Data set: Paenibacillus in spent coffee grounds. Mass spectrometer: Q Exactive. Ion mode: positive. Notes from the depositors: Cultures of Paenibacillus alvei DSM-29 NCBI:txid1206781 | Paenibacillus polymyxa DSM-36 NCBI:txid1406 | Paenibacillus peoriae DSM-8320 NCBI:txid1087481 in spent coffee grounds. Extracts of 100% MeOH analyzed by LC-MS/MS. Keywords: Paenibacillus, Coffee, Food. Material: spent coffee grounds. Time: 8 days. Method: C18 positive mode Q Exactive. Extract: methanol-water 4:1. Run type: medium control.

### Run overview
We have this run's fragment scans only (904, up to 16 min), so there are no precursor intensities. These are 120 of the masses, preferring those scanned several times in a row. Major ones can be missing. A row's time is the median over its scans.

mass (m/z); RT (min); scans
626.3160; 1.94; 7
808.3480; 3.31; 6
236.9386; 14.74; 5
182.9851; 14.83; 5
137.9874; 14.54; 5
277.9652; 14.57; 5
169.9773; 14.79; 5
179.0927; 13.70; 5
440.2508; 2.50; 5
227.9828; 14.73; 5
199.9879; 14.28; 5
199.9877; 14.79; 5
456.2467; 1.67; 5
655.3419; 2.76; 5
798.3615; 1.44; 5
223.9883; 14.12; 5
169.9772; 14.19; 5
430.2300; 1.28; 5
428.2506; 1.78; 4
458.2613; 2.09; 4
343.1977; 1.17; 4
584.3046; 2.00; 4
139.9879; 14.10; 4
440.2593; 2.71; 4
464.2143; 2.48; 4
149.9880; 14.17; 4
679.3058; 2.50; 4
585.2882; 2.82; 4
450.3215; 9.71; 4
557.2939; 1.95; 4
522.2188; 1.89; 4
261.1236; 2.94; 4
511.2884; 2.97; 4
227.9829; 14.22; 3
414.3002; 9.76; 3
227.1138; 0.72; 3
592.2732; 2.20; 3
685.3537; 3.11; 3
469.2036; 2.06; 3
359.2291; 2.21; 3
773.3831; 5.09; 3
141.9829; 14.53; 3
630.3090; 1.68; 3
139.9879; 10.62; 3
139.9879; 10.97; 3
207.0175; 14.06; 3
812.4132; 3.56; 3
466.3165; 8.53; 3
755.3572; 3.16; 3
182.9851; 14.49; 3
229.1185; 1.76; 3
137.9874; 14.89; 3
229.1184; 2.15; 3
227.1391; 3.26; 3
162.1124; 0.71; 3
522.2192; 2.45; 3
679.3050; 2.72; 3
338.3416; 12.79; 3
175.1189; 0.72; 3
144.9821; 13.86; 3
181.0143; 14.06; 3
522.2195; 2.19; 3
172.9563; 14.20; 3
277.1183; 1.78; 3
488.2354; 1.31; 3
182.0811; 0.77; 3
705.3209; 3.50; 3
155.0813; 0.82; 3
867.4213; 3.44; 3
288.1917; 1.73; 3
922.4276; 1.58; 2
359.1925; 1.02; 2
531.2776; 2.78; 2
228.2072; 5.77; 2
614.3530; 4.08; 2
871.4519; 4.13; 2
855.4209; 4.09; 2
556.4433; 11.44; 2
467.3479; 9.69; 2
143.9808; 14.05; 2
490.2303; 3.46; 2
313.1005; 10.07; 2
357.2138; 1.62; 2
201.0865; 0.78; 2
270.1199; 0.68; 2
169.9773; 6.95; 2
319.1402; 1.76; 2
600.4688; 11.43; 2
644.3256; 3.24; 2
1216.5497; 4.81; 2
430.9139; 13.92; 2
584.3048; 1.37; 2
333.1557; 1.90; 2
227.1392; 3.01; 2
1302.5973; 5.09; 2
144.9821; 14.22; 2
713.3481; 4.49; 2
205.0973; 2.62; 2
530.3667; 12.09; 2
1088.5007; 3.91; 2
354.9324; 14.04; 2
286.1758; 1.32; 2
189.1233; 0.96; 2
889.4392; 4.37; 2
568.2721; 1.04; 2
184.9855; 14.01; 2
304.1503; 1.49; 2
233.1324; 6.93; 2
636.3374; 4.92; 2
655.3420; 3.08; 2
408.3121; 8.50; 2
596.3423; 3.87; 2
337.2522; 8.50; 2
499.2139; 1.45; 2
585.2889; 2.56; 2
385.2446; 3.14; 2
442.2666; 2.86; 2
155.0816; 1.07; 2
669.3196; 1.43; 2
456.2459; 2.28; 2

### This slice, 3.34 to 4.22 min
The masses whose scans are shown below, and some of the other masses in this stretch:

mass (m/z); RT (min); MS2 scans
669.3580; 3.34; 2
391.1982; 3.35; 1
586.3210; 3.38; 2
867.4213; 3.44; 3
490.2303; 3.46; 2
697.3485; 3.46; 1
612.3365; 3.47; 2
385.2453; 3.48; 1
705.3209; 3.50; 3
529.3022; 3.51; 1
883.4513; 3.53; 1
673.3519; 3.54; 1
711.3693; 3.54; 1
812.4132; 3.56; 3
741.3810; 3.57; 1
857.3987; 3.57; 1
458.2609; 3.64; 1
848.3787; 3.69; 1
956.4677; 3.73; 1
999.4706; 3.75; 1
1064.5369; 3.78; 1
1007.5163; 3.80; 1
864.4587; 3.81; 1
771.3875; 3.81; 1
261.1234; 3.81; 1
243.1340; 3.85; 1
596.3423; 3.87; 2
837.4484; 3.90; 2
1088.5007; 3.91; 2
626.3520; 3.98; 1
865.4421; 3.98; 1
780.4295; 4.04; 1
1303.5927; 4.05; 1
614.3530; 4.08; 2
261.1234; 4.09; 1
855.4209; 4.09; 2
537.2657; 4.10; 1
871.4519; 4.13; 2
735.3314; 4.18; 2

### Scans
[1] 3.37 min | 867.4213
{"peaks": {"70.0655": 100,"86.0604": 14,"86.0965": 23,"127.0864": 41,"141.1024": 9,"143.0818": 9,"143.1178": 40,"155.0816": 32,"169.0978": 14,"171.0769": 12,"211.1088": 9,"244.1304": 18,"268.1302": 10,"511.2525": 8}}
Small ions: 171.0769 C7H11N2O3+, 155.0816 C7H11N2O2+, 143.1178 C7H15N2O+, 143.0818 C6H11N2O2+, 141.1024 C7H13N2O+, 127.0864 C6H11N2O+, 86.0965 C5H12N+, 86.0604 C4H8NO+, 70.0655 C4H8N+.

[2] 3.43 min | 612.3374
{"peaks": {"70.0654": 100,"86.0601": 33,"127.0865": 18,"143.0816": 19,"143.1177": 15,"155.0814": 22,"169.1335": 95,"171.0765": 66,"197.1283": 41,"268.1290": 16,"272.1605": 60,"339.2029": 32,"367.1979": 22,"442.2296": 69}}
Ion C27H46N7O9+, likely [M+H]+ of C27H45N7O9; structure open. (p = 0.96).
Peak formulas, by exact mass:
  m/z 70.0654 C4H8N+
  m/z 86.0601 C4H8NO+
  m/z 127.0865 C6H11N2O+
  m/z 143.0816 C6H11N2O2+
  m/z 143.1177 C7H15N2O+
  m/z 155.0814 C7H11N2O2+
  m/z 169.1335 C9H17N2O+
  m/z 171.0765 C7H11N2O3+
  m/z 197.1283 C10H17N2O2+
  m/z 268.1290 C12H18N3O4+
  m/z 272.1605 C12H22N3O4+
  m/z 339.2029 C16H27N4O4+
  m/z 367.1979 C17H27N4O5+
  m/z 442.2296 C19H32N5O7+ loss of C8H14N2O2

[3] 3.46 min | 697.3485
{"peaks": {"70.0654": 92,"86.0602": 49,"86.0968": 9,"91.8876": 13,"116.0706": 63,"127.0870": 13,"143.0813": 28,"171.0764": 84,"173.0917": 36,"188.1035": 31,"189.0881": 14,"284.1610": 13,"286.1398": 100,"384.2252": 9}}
Ion C30H49N8O11+, likely [M+H]+ of C30H48N8O11; structure open. (p = 0.88).
Candidates for C30H48N8O11 [M+H]+, with the chance of each:
  CC(C)CC(NC(=O)CNC(=O)C1CC(O)CN1C(=O)C(C)NC(=O)CN)C(=O)N1CC(O)CC1C(=O)NCC(=O)N1CCCC1C(=O)O 0.10
  something else 0.90
Peak formulas, by exact mass:
  m/z 70.0654 C4H8N+
  m/z 86.0602 C4H8NO+
  m/z 86.0968 C5H12N+
  m/z 116.0706 C5H10NO2+
  m/z 127.0870 C6H11N2O+
  m/z 143.0813 C6H11N2O2+
  m/z 171.0764 C7H11N2O3+
  m/z 173.0917 C7H13N2O3+
  m/z 188.1035 C7H14N3O3+
  m/z 189.0881 C8H9N6+
  m/z 286.1398 C12H20N3O5+
  m/z 384.2252 C17H30N5O5+

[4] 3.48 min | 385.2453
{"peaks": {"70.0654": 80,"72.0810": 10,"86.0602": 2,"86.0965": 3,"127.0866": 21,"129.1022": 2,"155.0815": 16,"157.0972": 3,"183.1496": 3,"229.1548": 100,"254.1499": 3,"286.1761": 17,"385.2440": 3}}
Ion C18H33N4O5+, likely [M+H]+ of C18H32N4O5; structure open. (p = 0.97).
Candidates for C18H32N4O5 [M+H]+, with the chance of each:
  CC(C)CC(NC(=O)C1CCCN1C(=O)CNC(=O)C(N)C(C)C)C(=O)O (in silico) 0.04
  CCC(C)C(NC(=O)C1CCCN1C(=O)CNC(=O)C(N)C(C)C)C(=O)O (in silico) 0.04
  CCC(C)C(NC(=O)C1CCCN1C(=O)C(NC(=O)CN)C(C)C)C(=O)O (in silico) 0.03
  something else 0.89
Peak formulas, by exact mass:
  m/z 70.0654 C4H8N+
  m/z 72.0810 C4H10N+
  m/z 127.0866 C6H11N2O+
  m/z 155.0815 C7H11N2O2+
  m/z 229.1548 C11H21N2O3+ loss of C7H12N2O2
  m/z 286.1761 C13H24N3O4+ loss of C5H9NO
  m/z 385.2440 C18H33N4O5+ (precursor)

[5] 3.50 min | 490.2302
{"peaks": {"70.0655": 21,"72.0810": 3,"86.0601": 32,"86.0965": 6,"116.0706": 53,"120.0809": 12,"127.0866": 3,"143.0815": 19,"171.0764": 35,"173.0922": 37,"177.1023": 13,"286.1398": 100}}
Tentatively Gly-Phe-Hyp-Gly-Pro, NCC(=O)NC(Cc1ccccc1)C(=O)N1CC(O)CC1C(=O)NCC(=O)N1CCCC1C(=O)O or a related isomer (C23H31N5O7, [M+H]+). (p = 0.64).
Peak formulas, by exact mass:
  m/z 70.0655 C4H8N+
  m/z 86.0601 C4H8NO+
  m/z 86.0965 C5H12N+
  m/z 116.0706 C5H10NO2+
  m/z 120.0809 C8H10N+
  m/z 143.0815 C6H11N2O2+
  m/z 171.0764 C7H11N2O3+
  m/z 173.0922 C7H13N2O3+
  m/z 177.1023 C10H13N2O+
  m/z 286.1398 C12H20N3O5+

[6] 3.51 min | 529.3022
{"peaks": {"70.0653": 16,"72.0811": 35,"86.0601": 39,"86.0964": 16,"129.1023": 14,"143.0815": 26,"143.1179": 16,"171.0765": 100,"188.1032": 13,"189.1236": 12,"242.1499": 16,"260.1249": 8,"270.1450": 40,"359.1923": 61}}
Small ions: 171.0765 C7H11N2O3+, 143.1179 C7H15N2O+, 143.0815 C6H11N2O2+, 129.1023 C6H13N2O+, 86.0964 C5H12N+, 86.0601 C4H8NO+, 72.0811 C4H10N+, 70.0653 C4H8N+. Candidate ion formulas, none certain: C28H41N4O6+, score 0.32.

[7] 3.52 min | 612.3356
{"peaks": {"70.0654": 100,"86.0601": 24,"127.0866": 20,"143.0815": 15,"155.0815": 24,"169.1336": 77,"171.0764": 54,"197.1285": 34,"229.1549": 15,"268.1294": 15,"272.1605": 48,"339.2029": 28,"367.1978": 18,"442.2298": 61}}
Ion C27H46N7O9+, likely [M+H]+ of C27H45N7O9; structure open. (p = 0.96). Class: Polypeptides.
Peak formulas, by exact mass:
  m/z 70.0654 C4H8N+
  m/z 86.0601 C4H8NO+
  m/z 127.0866 C6H11N2O+
  m/z 143.0815 C6H11N2O2+
  m/z 155.0815 C7H11N2O2+
  m/z 169.1336 C9H17N2O+
  m/z 171.0764 C7H11N2O3+
  m/z 197.1285 C10H17N2O2+
  m/z 229.1549 C11H21N2O3+
  m/z 268.1294 C12H18N3O4+
  m/z 272.1605 C12H22N3O4+
  m/z 339.2029 C16H27N4O4+
  m/z 367.1978 C17H27N4O5+
  m/z 442.2298 C19H32N5O7+ loss of C8H14N2O2

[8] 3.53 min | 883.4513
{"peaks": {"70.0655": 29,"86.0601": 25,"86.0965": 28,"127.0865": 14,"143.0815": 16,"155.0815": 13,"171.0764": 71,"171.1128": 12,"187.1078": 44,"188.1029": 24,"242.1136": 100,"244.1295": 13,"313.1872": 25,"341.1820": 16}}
Ion formula probably C38H63N10O14+. (p = 0.52).
Peak formulas, by exact mass:
  m/z 70.0655 C4H8N+
  m/z 86.0601 C4H8NO+
  m/z 86.0965 C5H12N+
  m/z 127.0865 C6H11N2O+
  m/z 143.0815 C6H11N2O2+
  m/z 155.0815 C7H11N2O2+
  m/z 171.0764 C7H11N2O3+
  m/z 171.1128 C8H15N2O2+
  m/z 187.1078 C8H15N2O3+
  m/z 188.1029 C7H14N3O3+
  m/z 242.1136 C10H16N3O4+
  m/z 244.1295 C10H18N3O4+
  m/z 313.1872 C14H25N4O4+
  m/z 341.1820 C15H25N4O5+

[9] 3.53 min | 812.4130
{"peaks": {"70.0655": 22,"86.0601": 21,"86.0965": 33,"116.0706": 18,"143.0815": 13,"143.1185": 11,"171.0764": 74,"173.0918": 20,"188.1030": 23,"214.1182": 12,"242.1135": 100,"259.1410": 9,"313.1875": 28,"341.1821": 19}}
Ion formula probably C35H58N9O13+. (p = 0.56).
Peak formulas, by exact mass:
  m/z 70.0655 C4H8N+
  m/z 86.0601 C4H8NO+
  m/z 86.0965 C5H12N+
  m/z 116.0706 C5H10NO2+
  m/z 143.0815 C6H11N2O2+
  m/z 143.1185 C7H15N2O+
  m/z 171.0764 C7H11N2O3+
  m/z 173.0918 C7H13N2O3+
  m/z 188.1030 C7H14N3O3+
  m/z 214.1182 C9H16N3O3+
  m/z 242.1135 C10H16N3O4+
  m/z 341.1821 C15H25N4O5+

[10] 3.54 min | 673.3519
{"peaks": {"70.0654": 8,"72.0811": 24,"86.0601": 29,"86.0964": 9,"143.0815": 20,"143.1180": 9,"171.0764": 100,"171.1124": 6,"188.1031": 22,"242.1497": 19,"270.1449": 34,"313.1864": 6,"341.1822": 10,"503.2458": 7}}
Ion C28H49N8O11+, likely [M+H]+ of C28H48N8O11; structure open. (p = 0.91).
Peak formulas, by exact mass:
  m/z 70.0654 C4H8N+
  m/z 72.0811 C4H10N+
  m/z 86.0601 C4H8NO+
  m/z 86.0964 C5H12N+
  m/z 143.0815 C6H11N2O2+
  m/z 143.1180 C7H15N2O+
  m/z 171.0764 C7H11N2O3+
  m/z 171.1124 C8H15N2O2+
  m/z 188.1031 C7H14N3O3+
  m/z 242.1497 C11H20N3O3+
  m/z 270.1449 C12H20N3O4+
  m/z 503.2458 C20H35N6O9+ loss of C8H14N2O2

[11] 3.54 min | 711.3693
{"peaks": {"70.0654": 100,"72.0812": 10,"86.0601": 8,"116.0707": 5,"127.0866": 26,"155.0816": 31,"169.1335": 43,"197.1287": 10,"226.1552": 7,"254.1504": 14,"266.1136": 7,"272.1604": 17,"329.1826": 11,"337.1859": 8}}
Small ions: 169.1335 C9H17N2O+, 155.0816 C7H11N2O2+, 127.0866 C6H11N2O+, 116.0707 C5H10NO2+, 86.0601 C4H8NO+, 72.0812 C4H10N+, 70.0654 C4H8N+.

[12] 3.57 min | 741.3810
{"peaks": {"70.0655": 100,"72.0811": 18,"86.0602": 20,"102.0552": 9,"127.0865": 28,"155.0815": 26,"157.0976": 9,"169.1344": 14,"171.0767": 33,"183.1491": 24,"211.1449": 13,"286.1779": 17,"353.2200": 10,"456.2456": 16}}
Small ions: 171.0767 C7H11N2O3+, 157.0976 C7H13N2O2+, 155.0815 C7H11N2O2+, 127.0865 C6H11N2O+, 102.0552 C4H8NO2+, 86.0602 C4H8NO+, 72.0811 C4H10N+, 70.0655 C4H8N+. Candidate ion formulas, none certain: C36H57N2O14+, score 0.23.

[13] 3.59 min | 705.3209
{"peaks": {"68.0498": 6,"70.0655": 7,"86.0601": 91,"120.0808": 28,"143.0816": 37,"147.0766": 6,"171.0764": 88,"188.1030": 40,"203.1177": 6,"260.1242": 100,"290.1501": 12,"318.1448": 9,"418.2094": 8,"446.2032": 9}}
Ion C31H45N8O11+, likely [M+H]+ of C31H44N8O11; structure open. (p = 0.91).
Peak formulas, by exact mass:
  m/z 68.0498 C4H6N+
  m/z 70.0655 C4H8N+
  m/z 86.0601 C4H8NO+
  m/z 120.0808 C8H10N+
  m/z 143.0816 C6H11N2O2+
  m/z 147.0766 C5H11N2O3+
  m/z 171.0764 C7H11N2O3+
  m/z 188.1030 C7H14N3O3+
  m/z 203.1177 C12H15N2O+
  m/z 260.1242 C10H18N3O5+
  m/z 290.1501 C15H20N3O3+
  m/z 318.1448 C16H20N3O4+
  m/z 418.2094 C20H28N5O5+

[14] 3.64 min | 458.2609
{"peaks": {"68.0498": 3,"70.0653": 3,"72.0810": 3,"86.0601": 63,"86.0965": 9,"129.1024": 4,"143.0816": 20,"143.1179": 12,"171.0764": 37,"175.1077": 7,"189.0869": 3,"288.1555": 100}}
Ion C20H36N5O7+, likely [M+H]+ of C20H35N5O7; structure open. (p = 1.00).
Peak formulas, by exact mass:
  m/z 86.0601 C4H8NO+
  m/z 86.0965 C5H12N+
  m/z 143.0816 C6H11N2O2+
  m/z 143.1179 C7H15N2O+
  m/z 171.0764 C7H11N2O3+
  m/z 175.1077 C7H15N2O3+
  m/z 288.1555 C12H22N3O5+ loss of C8H14N2O2

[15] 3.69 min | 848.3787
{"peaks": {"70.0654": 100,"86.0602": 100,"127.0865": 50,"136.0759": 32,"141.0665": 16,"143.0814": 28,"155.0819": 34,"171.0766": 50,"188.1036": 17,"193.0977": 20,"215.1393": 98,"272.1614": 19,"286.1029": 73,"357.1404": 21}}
Small ions: 171.0766 C7H11N2O3+, 155.0819 C7H11N2O2+, 143.0814 C6H11N2O2+, 136.0759 C8H10NO+, 127.0865 C6H11N2O+, 86.0602 C4H8NO+, 70.0654 C4H8N+.

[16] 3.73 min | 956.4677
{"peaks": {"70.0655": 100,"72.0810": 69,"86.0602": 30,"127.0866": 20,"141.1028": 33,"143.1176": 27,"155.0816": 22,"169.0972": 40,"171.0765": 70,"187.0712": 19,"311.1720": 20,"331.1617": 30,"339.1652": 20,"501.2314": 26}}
Small ions: 171.0765 C7H11N2O3+, 169.0972 C8H13N2O2+, 155.0816 C7H11N2O2+, 143.1176 C7H15N2O+, 141.1028 C7H13N2O+, 127.0866 C6H11N2O+, 86.0602 C4H8NO+, 72.0810 C4H10N+, 70.0655 C4H8N+.

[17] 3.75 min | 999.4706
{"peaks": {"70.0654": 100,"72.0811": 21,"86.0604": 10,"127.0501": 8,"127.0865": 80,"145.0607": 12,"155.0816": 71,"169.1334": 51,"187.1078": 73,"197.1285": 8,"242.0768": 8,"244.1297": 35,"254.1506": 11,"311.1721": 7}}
Small ions: 169.1334 C9H17N2O+, 155.0816 C7H11N2O2+, 145.0607 C5H9N2O3+, 127.0865 C6H11N2O+, 127.0501 C5H7N2O2+, 86.0604 C4H8NO+, 72.0811 C4H10N+, 70.0654 C4H8N+.

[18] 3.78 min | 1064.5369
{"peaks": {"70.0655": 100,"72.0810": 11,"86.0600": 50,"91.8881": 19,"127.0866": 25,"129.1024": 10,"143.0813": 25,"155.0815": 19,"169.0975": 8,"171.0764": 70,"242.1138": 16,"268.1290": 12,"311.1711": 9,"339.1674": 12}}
Small ions: 171.0764 C7H11N2O3+, 169.0975 C8H13N2O2+, 155.0815 C7H11N2O2+, 143.0813 C6H11N2O2+, 129.1024 C6H13N2O+, 127.0866 C6H11N2O+, 86.0600 C4H8NO+, 72.0810 C4H10N+, 70.0655 C4H8N+.

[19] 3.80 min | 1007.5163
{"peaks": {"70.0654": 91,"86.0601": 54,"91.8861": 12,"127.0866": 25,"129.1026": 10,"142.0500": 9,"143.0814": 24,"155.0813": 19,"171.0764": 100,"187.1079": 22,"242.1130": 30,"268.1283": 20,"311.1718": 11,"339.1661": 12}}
Small ions: 171.0764 C7H11N2O3+, 155.0813 C7H11N2O2+, 143.0814 C6H11N2O2+, 142.0500 C6H8NO3+, 129.1026 C6H13N2O+, 127.0866 C6H11N2O+, 86.0601 C4H8NO+, 70.0654 C4H8N+.

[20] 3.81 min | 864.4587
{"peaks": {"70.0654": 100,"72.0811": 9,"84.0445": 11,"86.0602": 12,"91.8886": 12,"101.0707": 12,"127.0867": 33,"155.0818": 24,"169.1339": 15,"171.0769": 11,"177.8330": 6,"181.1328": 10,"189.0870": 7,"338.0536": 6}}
Small ions: 171.0769 C7H11N2O3+, 169.1339 C9H17N2O+, 155.0818 C7H11N2O2+, 127.0867 C6H11N2O+, 101.0707 C4H9N2O+, 86.0602 C4H8NO+, 84.0445 C4H6NO+, 72.0811 C4H10N+, 70.0654 C4H8N+.

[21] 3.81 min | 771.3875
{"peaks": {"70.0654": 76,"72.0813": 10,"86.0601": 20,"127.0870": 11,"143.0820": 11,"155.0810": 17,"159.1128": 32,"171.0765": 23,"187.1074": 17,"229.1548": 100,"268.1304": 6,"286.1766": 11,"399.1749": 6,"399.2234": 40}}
Ion formula probably C33H55N8O13+. (p = 0.54).
Peak formulas, by exact mass:
  m/z 70.0654 C4H8N+
  m/z 72.0813 C4H10N+
  m/z 86.0601 C4H8NO+
  m/z 127.0870 C6H11N2O+
  m/z 143.0820 C6H11N2O2+
  m/z 155.0810 C7H11N2O2+
  m/z 159.1128 C7H15N2O2+
  m/z 171.0765 C7H11N2O3+
  m/z 187.1074 C8H15N2O3+
  m/z 229.1548 C11H21N2O3+
  m/z 268.1304 C13H14N7+

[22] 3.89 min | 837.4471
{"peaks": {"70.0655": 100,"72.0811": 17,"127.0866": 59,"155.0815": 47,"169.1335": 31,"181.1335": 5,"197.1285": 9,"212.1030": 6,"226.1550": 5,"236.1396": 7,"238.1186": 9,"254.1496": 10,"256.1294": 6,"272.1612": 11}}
Small ions: 169.1335 C9H17N2O+, 155.0815 C7H11N2O2+, 127.0866 C6H11N2O+, 72.0811 C4H10N+, 70.0655 C4H8N+.

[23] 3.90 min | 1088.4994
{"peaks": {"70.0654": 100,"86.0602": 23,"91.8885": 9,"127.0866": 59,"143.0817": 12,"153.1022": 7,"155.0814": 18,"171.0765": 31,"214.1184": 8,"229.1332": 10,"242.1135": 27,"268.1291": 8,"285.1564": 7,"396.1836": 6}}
Small ions: 171.0765 C7H11N2O3+, 155.0814 C7H11N2O2+, 153.1022 C8H13N2O+, 143.0817 C6H11N2O2+, 127.0866 C6H11N2O+, 86.0602 C4H8NO+, 70.0654 C4H8N+.

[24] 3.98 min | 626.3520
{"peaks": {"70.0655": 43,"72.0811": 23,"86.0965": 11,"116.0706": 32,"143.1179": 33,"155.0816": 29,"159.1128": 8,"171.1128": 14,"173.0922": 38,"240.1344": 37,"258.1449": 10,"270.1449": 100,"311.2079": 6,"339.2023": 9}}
Ion C28H48N7O9+, likely [M+H]+ of C28H47N7O9; structure open. (p = 0.74).
Peak formulas, by exact mass:
  m/z 70.0655 C4H8N+
  m/z 72.0811 C4H10N+
  m/z 86.0965 C5H12N+
  m/z 116.0706 C5H10NO2+
  m/z 143.1179 C7H15N2O+
  m/z 155.0816 C7H11N2O2+
  m/z 159.1128 C7H15N2O2+
  m/z 171.1128 C8H15N2O2+
  m/z 173.0922 C7H13N2O3+
  m/z 240.1344 C11H18N3O3+
  m/z 258.1449 C11H20N3O4+
  m/z 270.1449 C12H20N3O4+
  m/z 311.2079 C15H27N4O3+

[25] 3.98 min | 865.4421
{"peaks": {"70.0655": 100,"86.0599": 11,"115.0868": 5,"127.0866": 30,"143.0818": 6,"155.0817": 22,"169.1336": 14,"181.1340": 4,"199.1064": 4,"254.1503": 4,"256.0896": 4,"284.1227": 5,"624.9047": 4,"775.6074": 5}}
Small ions: 169.1336 C9H17N2O+, 155.0817 C7H11N2O2+, 143.0818 C6H11N2O2+, 127.0866 C6H11N2O+, 86.0599 C4H8NO+, 70.0655 C4H8N+.

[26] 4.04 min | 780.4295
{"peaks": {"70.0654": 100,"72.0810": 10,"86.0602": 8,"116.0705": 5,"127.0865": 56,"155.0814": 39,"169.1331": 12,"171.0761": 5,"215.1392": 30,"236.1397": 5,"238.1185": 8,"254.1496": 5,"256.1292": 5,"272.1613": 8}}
Small ions: 171.0761 C7H11N2O3+, 169.1331 C9H17N2O+, 155.0814 C7H11N2O2+, 127.0865 C6H11N2O+, 86.0602 C4H8NO+, 72.0810 C4H10N+, 70.0654 C4H8N+.

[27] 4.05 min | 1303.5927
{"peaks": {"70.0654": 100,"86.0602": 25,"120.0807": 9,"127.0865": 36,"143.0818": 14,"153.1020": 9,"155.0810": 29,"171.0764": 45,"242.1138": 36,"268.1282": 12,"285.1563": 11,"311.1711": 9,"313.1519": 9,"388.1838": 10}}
Small ions: 171.0764 C7H11N2O3+, 153.1020 C8H13N2O+, 143.0818 C6H11N2O2+, 127.0865 C6H11N2O+, 120.0807 C8H10N+, 86.0602 C4H8NO+, 70.0654 C4H8N+.

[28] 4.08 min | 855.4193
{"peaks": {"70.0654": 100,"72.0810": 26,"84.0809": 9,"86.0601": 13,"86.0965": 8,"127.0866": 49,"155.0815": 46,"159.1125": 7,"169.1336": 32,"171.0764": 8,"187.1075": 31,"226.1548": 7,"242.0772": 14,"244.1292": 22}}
Small ions: 171.0764 C7H11N2O3+, 169.1336 C9H17N2O+, 159.1125 C7H15N2O2+, 155.0815 C7H11N2O2+, 127.0866 C6H11N2O+, 86.0965 C5H12N+, 86.0601 C4H8NO+, 84.0809 C5H10N+, 72.0810 C4H10N+, 70.0654 C4H8N+.

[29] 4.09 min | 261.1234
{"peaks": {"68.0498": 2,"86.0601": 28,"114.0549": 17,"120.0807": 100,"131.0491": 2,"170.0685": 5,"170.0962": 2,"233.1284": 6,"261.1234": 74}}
Level 3: C14H16N2O3 | [M+H]+ | cyclo(Phe-4-Hyp) or isomer | O=C1NC(Cc2ccccc2)C(=O)N2CC(O)CC12 Ambiguous: cyclo(-L-Phe-D-6-Hyp) (O=C1C(Cc2ccccc2)NC(=O)C2(O)CCCN12) fits too.
Peak formulas, by exact mass:
  m/z 114.0549 C5H8NO2+ loss of C9H9NO
  m/z 120.0807 C8H10N+ loss of C6H7NO3
  m/z 131.0491 C9H7O+ loss of C5H10N2O2
  m/z 233.1284 C13H17N2O2+ loss of CO
  m/z 261.1234 C14H17N2O3+ (precursor)

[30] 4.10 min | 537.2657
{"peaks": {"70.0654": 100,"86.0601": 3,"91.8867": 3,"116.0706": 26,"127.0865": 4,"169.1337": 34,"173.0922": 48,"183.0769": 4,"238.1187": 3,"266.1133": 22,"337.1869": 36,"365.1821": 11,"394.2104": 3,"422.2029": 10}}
Ion C24H37N6O8+, likely [M+H]+ of C24H36N6O8; structure open. (p = 0.92).
Candidates for C24H36N6O8 [M+H]+, with the chance of each:
  CC(C)C(NC(=O)C1CCCN1C(=O)CNC(=O)C1CCC(=O)N1)C(=O)NCC(=O)N1CCCC1C(=O)O (in silico) 0.15
  something else 0.85
Peak formulas, by exact mass:
  m/z 70.0654 C4H8N+
  m/z 116.0706 C5H10NO2+
  m/z 169.1337 C9H17N2O+
  m/z 173.0922 C7H13N2O3+
  m/z 183.0769 C8H11N2O3+
  m/z 266.1133 C12H16N3O4+
  m/z 365.1821 C17H25N4O5+ loss of C7H12N2O3
  m/z 422.2029 C19H28N5O6+ loss of C5H9NO2

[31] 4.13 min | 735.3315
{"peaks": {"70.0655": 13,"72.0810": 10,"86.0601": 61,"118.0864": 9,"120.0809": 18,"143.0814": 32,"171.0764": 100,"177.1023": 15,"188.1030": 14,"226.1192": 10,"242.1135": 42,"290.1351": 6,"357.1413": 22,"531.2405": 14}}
Ion C32H47N8O12+, likely [M+H]+ of C32H46N8O12; structure open. (p = 0.79).
Candidates for C32H46N8O12 [M+H]+, with the chance of each:
  CC(NC(=O)CNC(=O)C1CC(O)CN1C(=O)C(Cc1ccccc1)NC(=O)CN)C(=O)NC(CC(=O)O)C(=O)NCC(=O)NC(C(=O)O)C(C)C (in silico) 0.14
  something else 0.86
Peak formulas, by exact mass:
  m/z 70.0655 C4H8N+
  m/z 72.0810 C4H10N+
  m/z 86.0601 C4H8NO+
  m/z 118.0864 C5H12NO2+
  m/z 120.0809 C8H10N+
  m/z 143.0814 C6H11N2O2+
  m/z 171.0764 C7H11N2O3+
  m/z 177.1023 C10H13N2O+
  m/z 188.1030 C7H14N3O3+
  m/z 226.1192 C10H16N3O3+
  m/z 242.1135 C10H16N3O4+
  m/z 531.2405 C21H35N6O10+

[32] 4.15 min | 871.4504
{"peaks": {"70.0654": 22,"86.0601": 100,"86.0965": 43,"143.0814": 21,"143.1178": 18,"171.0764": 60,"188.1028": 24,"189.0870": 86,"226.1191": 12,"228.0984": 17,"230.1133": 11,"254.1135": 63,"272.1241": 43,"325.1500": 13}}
Small ions: 171.0764 C7H11N2O3+, 143.1178 C7H15N2O+, 143.0814 C6H11N2O2+, 86.0965 C5H12N+, 86.0601 C4H8NO+, 70.0654 C4H8N+.

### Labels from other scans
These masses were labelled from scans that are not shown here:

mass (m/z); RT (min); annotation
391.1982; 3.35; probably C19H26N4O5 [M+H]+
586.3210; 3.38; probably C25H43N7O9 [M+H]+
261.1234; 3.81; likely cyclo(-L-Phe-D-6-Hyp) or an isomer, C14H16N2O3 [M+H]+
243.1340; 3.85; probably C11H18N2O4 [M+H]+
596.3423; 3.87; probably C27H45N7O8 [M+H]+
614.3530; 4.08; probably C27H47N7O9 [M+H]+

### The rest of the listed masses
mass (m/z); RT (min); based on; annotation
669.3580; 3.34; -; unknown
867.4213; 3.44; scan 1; unknown
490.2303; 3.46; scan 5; tentatively Gly-Phe-Hyp-Gly-Pro or an isomer, C23H31N5O7 [M+H]+
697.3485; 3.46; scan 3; probably C30H48N8O11 [M+H]+
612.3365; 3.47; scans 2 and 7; probably C27H45N7O9 [M+H]+
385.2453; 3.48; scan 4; probably C18H32N4O5 [M+H]+
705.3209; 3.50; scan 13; probably C31H44N8O11 [M+H]+
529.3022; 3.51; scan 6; unknown
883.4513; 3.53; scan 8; tentatively C38H63N10O14+
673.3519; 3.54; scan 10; probably C28H48N8O11 [M+H]+
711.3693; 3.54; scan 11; unknown
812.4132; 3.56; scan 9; tentatively C35H58N9O13+
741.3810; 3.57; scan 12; unknown
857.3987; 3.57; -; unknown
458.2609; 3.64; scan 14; probably C20H35N5O7 [M+H]+
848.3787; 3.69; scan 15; unknown
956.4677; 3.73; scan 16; unknown
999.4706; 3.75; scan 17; unknown
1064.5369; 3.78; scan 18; unknown
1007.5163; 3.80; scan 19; unknown
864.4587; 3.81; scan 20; unknown
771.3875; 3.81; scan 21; tentatively C33H55N8O13+
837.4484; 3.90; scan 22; unknown
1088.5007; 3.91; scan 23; unknown
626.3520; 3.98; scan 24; probably C28H47N7O9 [M+H]+
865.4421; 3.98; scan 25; unknown
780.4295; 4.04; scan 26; unknown
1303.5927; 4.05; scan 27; unknown
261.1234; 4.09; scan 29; tentatively cyclo(Phe-4-Hyp) or an isomer, C14H16N2O3 [M+H]+
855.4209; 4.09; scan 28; unknown
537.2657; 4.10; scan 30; probably C24H36N6O8 [M+H]+
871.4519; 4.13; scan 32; unknown
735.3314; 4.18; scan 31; probably C32H46N8O12 [M+H]+